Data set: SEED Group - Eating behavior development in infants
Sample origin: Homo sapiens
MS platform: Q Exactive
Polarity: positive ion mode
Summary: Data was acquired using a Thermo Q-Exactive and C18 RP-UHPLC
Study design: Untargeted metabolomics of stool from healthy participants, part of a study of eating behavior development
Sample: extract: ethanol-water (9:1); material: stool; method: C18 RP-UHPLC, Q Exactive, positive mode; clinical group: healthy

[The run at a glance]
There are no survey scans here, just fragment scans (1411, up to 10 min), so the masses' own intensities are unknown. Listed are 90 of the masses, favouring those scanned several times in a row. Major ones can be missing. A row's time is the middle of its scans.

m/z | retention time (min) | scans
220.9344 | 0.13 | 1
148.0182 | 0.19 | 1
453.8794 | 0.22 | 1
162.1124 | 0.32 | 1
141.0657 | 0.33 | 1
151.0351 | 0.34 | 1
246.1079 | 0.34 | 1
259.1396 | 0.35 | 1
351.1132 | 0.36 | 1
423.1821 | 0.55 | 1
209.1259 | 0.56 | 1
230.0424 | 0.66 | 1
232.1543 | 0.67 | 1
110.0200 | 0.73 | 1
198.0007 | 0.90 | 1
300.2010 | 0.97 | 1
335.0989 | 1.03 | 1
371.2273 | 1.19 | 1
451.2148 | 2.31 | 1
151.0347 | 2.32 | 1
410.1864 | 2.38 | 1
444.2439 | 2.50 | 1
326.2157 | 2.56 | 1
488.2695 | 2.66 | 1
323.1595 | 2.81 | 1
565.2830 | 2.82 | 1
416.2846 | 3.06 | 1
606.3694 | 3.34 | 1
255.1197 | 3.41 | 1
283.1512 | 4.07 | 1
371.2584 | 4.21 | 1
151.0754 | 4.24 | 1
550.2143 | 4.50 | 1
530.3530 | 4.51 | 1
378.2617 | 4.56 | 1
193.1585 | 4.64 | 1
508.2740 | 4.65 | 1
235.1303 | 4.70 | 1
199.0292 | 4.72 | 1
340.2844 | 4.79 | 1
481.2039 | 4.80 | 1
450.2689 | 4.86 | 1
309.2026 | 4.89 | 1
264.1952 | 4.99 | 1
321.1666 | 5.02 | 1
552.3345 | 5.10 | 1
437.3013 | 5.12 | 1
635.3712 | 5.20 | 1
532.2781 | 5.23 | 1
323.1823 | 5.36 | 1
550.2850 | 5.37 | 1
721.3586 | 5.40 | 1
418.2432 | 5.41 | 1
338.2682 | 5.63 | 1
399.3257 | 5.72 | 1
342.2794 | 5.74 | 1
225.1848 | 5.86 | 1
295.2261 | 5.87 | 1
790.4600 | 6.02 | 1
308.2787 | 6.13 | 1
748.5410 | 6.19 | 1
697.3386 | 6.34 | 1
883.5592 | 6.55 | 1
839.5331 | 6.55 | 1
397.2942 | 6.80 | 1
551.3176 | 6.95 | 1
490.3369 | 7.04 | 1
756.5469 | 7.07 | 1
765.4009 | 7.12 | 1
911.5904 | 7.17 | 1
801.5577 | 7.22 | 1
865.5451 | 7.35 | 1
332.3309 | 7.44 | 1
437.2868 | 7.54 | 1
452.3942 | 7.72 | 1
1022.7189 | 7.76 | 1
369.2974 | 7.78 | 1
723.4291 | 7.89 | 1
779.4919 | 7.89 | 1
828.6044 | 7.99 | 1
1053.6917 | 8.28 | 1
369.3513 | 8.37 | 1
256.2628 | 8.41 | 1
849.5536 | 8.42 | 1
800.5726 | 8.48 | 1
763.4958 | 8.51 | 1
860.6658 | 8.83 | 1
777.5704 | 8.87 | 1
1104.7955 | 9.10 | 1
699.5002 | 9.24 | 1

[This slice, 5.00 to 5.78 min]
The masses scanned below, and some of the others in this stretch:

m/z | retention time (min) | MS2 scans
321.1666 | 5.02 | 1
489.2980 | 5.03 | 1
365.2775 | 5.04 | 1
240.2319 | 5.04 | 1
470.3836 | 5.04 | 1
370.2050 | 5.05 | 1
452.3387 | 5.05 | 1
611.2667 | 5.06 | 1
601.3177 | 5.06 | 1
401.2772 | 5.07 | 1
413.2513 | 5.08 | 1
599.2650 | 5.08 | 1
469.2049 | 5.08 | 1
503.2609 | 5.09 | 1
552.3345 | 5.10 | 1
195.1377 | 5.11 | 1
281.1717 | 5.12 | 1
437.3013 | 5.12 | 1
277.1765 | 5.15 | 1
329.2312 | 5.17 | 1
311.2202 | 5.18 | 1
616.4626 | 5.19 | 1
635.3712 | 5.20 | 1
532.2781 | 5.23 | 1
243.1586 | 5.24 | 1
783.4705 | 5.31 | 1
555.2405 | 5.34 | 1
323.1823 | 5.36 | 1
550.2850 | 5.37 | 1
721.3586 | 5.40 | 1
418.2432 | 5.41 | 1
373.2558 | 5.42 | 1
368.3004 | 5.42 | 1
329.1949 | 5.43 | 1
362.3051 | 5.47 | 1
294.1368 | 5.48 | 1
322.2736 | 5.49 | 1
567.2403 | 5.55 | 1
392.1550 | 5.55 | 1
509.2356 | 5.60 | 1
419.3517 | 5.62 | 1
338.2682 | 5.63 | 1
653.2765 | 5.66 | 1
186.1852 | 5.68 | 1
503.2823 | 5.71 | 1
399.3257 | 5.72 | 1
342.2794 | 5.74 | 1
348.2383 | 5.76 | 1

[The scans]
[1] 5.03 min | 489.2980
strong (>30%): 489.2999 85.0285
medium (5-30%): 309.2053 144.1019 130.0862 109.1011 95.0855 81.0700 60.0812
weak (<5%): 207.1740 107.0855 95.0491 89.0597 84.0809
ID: Best ion formula, uncertain: C27H46KO5+. Another ion of the same compound would help confirm this.
Fragment ions:
- 489.2999: C27H46KO5+ (precursor)
- 309.2053: C18H29O4+
- 207.1740: C14H23O+
- 109.1011: C8H13+
- 107.0855: C8H11+
- 95.0855: C7H11+
- 95.0491: C6H7O+
- 85.0285: C4H5O2+
- 81.0700: C6H9+

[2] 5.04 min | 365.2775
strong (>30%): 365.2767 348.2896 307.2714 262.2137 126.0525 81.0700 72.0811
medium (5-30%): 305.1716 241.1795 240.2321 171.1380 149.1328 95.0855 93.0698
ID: [M+Na]+ of C19H38N2O3; probably Lauramidopropyl betaine, CCCCCCCCCCCC(=O)NCCC[N+](C)(C)CC(=O)[O-] or a near isomer.
Fragment ions:
- 365.2767: C19H38N2NaO3+ (precursor)
- 307.2714: C17H36N2NaO+ loss of C2H2O2
- 262.2137: C15H29NNaO+
- 241.1795: C14H25O3+
- 240.2321: C15H30NO+
- 171.1380: C10H19O2+
- 149.1328: C11H17+
- 126.0525: C4H9NNaO2+
- 95.0855: C7H11+
- 93.0698: C7H9+
- 81.0700: C6H9+
- 72.0811: C4H10N+

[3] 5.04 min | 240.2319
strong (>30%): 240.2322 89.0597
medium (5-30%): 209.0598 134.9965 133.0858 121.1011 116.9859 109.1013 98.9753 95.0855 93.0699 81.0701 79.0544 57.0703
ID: Best ion formula, uncertain: C15H30NO+. Possibly formed in the source.
Fragment ions:
- 240.2322: C15H30NO+ (precursor)
- 121.1011: C9H13+
- 109.1013: C8H13+
- 95.0855: C7H11+
- 93.0699: C7H9+
- 81.0701: C6H9+
- 79.0544: C6H7+
- 57.0703: C4H9+

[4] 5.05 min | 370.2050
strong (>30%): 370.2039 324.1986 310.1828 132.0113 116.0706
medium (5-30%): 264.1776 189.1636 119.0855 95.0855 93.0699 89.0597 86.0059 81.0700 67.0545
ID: Ion C19H32NO4S+, likely [M+H]+ of C19H31NO4S; structure open. Class: Carboxylic acids and derivatives.
Fragment ions:
- 370.2039: C19H32NO4S+ (precursor)
- 324.1986: C18H30NO2S+ loss of CH2O2
- 310.1828: C17H28NO2S+ loss of C2H4O2
- 264.1776: C16H26NS+
- 189.1636: C14H21+
- 132.0113: C4H6NO2S+
- 119.0855: C9H11+
- 116.0706: C5H10NO2+
- 95.0855: C7H11+
- 93.0699: C7H9+
- 86.0059: C3H4NS+
- 81.0700: C6H9+
- 67.0545: C5H7+

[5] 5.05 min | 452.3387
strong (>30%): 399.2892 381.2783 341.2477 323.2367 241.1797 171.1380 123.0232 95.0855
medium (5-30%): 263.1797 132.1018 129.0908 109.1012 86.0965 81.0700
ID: Best ion formula, uncertain: C26H46NO5+. Class: Steroids and steroid derivatives.
Fragment ions:
- 399.2892: C26H39O3+ loss of 2 H2O + NH3
- 381.2783: C26H37O2+
- 341.2477: C23H33O2+
- 323.2367: C23H31O+
- 241.1797: C14H25O3+
- 171.1380: C10H19O2+
- 129.0908: C7H13O2+
- 109.1012: C8H13+
- 95.0855: C7H11+
- 81.0700: C6H9+

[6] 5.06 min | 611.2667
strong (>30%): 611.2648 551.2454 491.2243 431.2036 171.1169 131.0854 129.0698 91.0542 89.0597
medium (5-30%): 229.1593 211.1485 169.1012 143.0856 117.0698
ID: Best ion formula, uncertain: C28H44NaO13+.
Fragment ions:
- 611.2648: C28H44NaO13+ (precursor)
- 551.2454: C26H40NaO11+ loss of C2H4O2
- 491.2243: C24H36NaO9+
- 431.2036: C22H32NaO7+
- 229.1593: C16H21O+
- 211.1485: C16H19+
- 171.1169: C13H15+
- 169.1012: C13H13+
- 143.0856: C11H11+
- 131.0854: C10H11+
- 129.0698: C10H9+
- 117.0698: C9H9+
- 91.0542: C7H7+
- 89.0597: C4H9O2+

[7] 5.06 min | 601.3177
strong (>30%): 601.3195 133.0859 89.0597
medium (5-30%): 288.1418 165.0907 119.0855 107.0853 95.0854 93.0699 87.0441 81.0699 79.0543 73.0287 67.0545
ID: Best ion formula, uncertain: C28H50NaO12+. Another ion of the same compound would help confirm this.
Fragment ions:
- 601.3195: C28H50NaO12+ (precursor)
- 165.0907: C10H13O2+
- 119.0855: C9H11+
- 107.0853: C8H11+
- 95.0854: C7H11+
- 93.0699: C7H9+
- 89.0597: C4H9O2+
- 87.0441: C4H7O2+
- 81.0699: C6H9+
- 79.0543: C6H7+
- 73.0287: C3H5O2+
- 67.0545: C5H7+

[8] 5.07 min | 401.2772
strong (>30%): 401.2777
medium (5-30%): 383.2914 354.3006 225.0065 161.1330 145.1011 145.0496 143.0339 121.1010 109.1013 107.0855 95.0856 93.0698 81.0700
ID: Ion C22H38N2NaO3+, likely [M+Na]+ of C22H38N2O3; structure open. Another ion of the same compound would help confirm this.
Fragment ions:
- 401.2777: C22H38N2NaO3+ (precursor)
- 161.1330: C12H17+
- 145.1011: C11H13+
- 145.0496: C7H8NNaO+•
- 143.0339: C7H6NNaO+•
- 121.1010: C9H13+
- 109.1013: C8H13+
- 107.0855: C8H11+
- 95.0856: C7H11+
- 93.0698: C7H9+
- 81.0700: C6H9+

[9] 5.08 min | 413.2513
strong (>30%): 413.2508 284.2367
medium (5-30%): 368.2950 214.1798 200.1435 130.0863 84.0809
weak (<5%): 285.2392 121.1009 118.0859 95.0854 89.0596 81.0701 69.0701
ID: Small ions: 130.0863 C6H12NO2+, 121.1009 C9H13+, 118.0859 C5H12NO2+, 95.0854 C7H11+, 89.0596 C4H9O2+, 84.0809 C5H10N+, 81.0701 C6H9+, 69.0701 C5H9+. Possible markers: 84.0809 (lysine or pipecolate immonium).

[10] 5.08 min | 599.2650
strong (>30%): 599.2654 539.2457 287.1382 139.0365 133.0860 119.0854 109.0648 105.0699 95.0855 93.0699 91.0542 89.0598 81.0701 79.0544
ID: Best ion formula, uncertain: C27H44NaO13+. Another ion of the same compound would help confirm this.
Fragment ions:
- 599.2654: C27H44NaO13+ (precursor)
- 539.2457: C25H40NaO11+ loss of C2H4O2
- 139.0365: C5H8NaO3+
- 119.0854: C9H11+
- 109.0648: C7H9O+
- 105.0699: C8H9+
- 95.0855: C7H11+
- 93.0699: C7H9+
- 91.0542: C7H7+
- 89.0598: C4H9O2+
- 81.0701: C6H9+
- 79.0544: C6H7+

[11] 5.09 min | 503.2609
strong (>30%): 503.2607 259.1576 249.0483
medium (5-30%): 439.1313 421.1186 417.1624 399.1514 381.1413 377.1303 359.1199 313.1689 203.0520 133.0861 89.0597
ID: Small ions: 89.0597 C4H9O2+. Possible markers: 89.0597 (polyethylene glycol unit).

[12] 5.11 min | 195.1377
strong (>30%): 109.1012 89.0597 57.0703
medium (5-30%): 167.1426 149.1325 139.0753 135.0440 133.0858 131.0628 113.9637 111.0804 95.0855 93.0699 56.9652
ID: Ion C12H19O2+, likely [M+H]+ of C12H18O2; structure open.
Fragment ions:
- 167.1426: C11H19O+ loss of CO
- 149.1325: C11H17+ loss of CH2O2
- 139.0753: C8H11O2+ loss of C4H8
- 111.0804: C7H11O+ loss of C5H8O
- 109.1012: C8H13+ loss of C4H6O2
- 95.0855: C7H11+
- 93.0699: C7H9+
- 57.0703: C4H9+

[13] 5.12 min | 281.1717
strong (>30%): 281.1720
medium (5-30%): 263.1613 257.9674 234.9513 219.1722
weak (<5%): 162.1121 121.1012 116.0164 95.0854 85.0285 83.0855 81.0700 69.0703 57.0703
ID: Best ion formula, uncertain: C14H26NaO4+. This scan alone may not settle the call.
Fragment ions:
- 281.1720: C14H26NaO4+ (precursor)
- 263.1613: C14H24NaO3+ loss of H2O
- 219.1722: C13H24NaO+ loss of CH2O3
- 121.1012: C9H13+
- 95.0854: C7H11+
- 85.0285: C4H5O2+
- 83.0855: C6H11+
- 81.0700: C6H9+
- 69.0703: C5H9+
- 57.0703: C4H9+

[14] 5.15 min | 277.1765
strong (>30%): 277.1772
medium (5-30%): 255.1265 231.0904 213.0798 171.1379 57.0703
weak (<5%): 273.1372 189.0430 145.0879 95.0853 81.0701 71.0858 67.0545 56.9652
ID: Ion C15H26NaO3+, likely [M+Na]+ of C15H26O3; structure open.

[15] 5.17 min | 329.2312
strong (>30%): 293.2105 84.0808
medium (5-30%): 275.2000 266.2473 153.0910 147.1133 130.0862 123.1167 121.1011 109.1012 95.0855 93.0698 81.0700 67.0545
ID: Losses from the precursor: 2 H2O to 293.2105, 3 H2O to 275.2000. Small ions: 123.1167 C9H15+, 121.1011 C9H13+, 109.1012 C8H13+, 95.0855 C7H11+, 93.0698 C7H9+, 84.0808 C5H10N+, 81.0700 C6H9+, 67.0545 C5H7+. Possible markers: 84.0808 (lysine or pipecolate immonium).

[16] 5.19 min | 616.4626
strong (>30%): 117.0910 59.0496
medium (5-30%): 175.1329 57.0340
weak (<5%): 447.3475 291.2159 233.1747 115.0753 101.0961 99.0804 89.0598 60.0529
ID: Likely PPG (10), CC(O)COC(C)COC(C)COC(C)COC(C)COC(C)COC(C)COC(C)COC(C)COC(C)CO (C30H62O11, [M+NH4]+).
Ranked candidates for C30H62O11 [M+NH4]+:
- PPG (10), CC(O)COC(C)COC(C)COC(C)COC(C)COC(C)COC(C)COC(C)COC(C)COC(C)CO: 0.81
- CC(O)COC(C)COC(C)COC(C)COC(C)COCC(C)OCC(C)OCC(C)OCC(C)OCC(C)O: 0.06
- not listed: 0.13
Fragment ions:
- 233.1747: C12H25O4+
- 175.1329: C9H19O3+
- 117.0910: C6H13O2+
- 115.0753: C6H11O2+
- 59.0496: C3H7O+
- 57.0340: C3H5O+

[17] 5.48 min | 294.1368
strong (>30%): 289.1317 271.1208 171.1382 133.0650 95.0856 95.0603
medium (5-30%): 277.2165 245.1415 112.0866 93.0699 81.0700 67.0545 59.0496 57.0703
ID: Small ions: 171.1382 C10H19O2+, 112.0866 C5H10N3+, 95.0856 C7H11+, 95.0603 C5H7N2+, 93.0699 C7H9+, 81.0700 C6H9+, 67.0545 C5H7+, 59.0496 C3H7O+, 57.0703 C4H9+.

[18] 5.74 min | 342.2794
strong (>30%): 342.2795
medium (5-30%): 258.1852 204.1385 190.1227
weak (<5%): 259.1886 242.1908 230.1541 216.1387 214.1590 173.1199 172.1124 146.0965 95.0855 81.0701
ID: Ion C23H36NO+, likely [M+H]+ of C23H35NO; structure open.
Fragment ions:
- 342.2795: C23H36NO+ (precursor)
- 258.1852: C17H24NO+ loss of C6H12
- 242.1908: C17H24N+
- 230.1541: C15H20NO+
- 216.1387: C14H18NO+
- 214.1590: C15H20N+
- 204.1385: C13H18NO+
- 190.1227: C12H16NO+
- 172.1124: C12H14N+
- 146.0965: C10H12N+
- 95.0855: C7H11+
- 81.0701: C6H9+

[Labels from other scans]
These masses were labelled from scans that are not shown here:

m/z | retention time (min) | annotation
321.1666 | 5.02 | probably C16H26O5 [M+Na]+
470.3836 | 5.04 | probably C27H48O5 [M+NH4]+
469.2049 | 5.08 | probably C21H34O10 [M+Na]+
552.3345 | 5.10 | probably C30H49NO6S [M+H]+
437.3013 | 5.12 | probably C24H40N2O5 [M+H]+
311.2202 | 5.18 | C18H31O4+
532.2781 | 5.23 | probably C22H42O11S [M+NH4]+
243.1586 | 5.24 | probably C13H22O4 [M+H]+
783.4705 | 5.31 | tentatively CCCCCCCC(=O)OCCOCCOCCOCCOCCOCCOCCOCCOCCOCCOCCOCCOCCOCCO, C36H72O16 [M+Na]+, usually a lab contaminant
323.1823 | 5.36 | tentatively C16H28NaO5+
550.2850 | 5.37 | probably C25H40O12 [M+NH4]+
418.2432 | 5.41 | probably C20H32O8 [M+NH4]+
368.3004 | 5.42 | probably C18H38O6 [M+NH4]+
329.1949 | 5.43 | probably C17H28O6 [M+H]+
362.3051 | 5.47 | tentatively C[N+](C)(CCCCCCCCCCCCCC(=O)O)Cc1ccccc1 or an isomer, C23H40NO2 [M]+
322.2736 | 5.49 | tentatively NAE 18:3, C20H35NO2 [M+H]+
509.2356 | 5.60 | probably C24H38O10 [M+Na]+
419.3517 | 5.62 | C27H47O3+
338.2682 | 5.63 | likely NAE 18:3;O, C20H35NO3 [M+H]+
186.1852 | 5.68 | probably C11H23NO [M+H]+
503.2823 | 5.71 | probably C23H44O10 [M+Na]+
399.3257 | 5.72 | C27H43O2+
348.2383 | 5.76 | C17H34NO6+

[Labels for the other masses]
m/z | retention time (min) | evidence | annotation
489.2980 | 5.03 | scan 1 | tentatively C27H46KO5+
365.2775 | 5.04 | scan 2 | likely Lauramidopropyl betaine or an isomer, C19H38N2O3 [M+Na]+, usually a lab contaminant
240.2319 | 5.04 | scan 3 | tentatively C15H30NO+
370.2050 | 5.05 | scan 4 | probably C19H31NO4S [M+H]+
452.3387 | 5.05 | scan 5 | tentatively C26H46NO5+
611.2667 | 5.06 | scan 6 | tentatively C28H44NaO13+
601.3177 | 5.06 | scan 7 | tentatively C28H50NaO12+
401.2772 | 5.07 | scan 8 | probably C22H38N2O3 [M+Na]+
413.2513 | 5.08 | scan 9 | unlabelled
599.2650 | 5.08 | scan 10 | tentatively C27H44NaO13+
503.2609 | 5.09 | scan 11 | unlabelled
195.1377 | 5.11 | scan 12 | probably C12H18O2 [M+H]+
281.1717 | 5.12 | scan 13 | tentatively C14H26NaO4+
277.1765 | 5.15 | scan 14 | probably C15H26O3 [M+Na]+
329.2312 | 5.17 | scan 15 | unlabelled
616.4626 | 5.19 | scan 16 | likely PPG (10), C30H62O11 [M+NH4]+, usually a lab contaminant
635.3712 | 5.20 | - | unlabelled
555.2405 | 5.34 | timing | probably [M+Na]+ of the molecule that gives 550.2850 (C25H40O12)
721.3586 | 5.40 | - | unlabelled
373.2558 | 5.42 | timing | probably [M+Na]+ of the molecule that gives 368.3004 (C18H38O6)
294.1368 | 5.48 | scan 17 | unlabelled
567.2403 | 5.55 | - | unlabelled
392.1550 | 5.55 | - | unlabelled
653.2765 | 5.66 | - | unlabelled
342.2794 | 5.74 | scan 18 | probably C23H35NO [M+H]+

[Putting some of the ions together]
- At 5.37 min, 2 masses probably come from one molecule, C25H40O12: 550.2850 [M+NH4]+ and 555.2405 [M+Na]+.
- At 5.42 min, 2 masses probably come from one molecule, C18H38O6: 368.3004 [M+NH4]+ and 373.2558 [M+Na]+.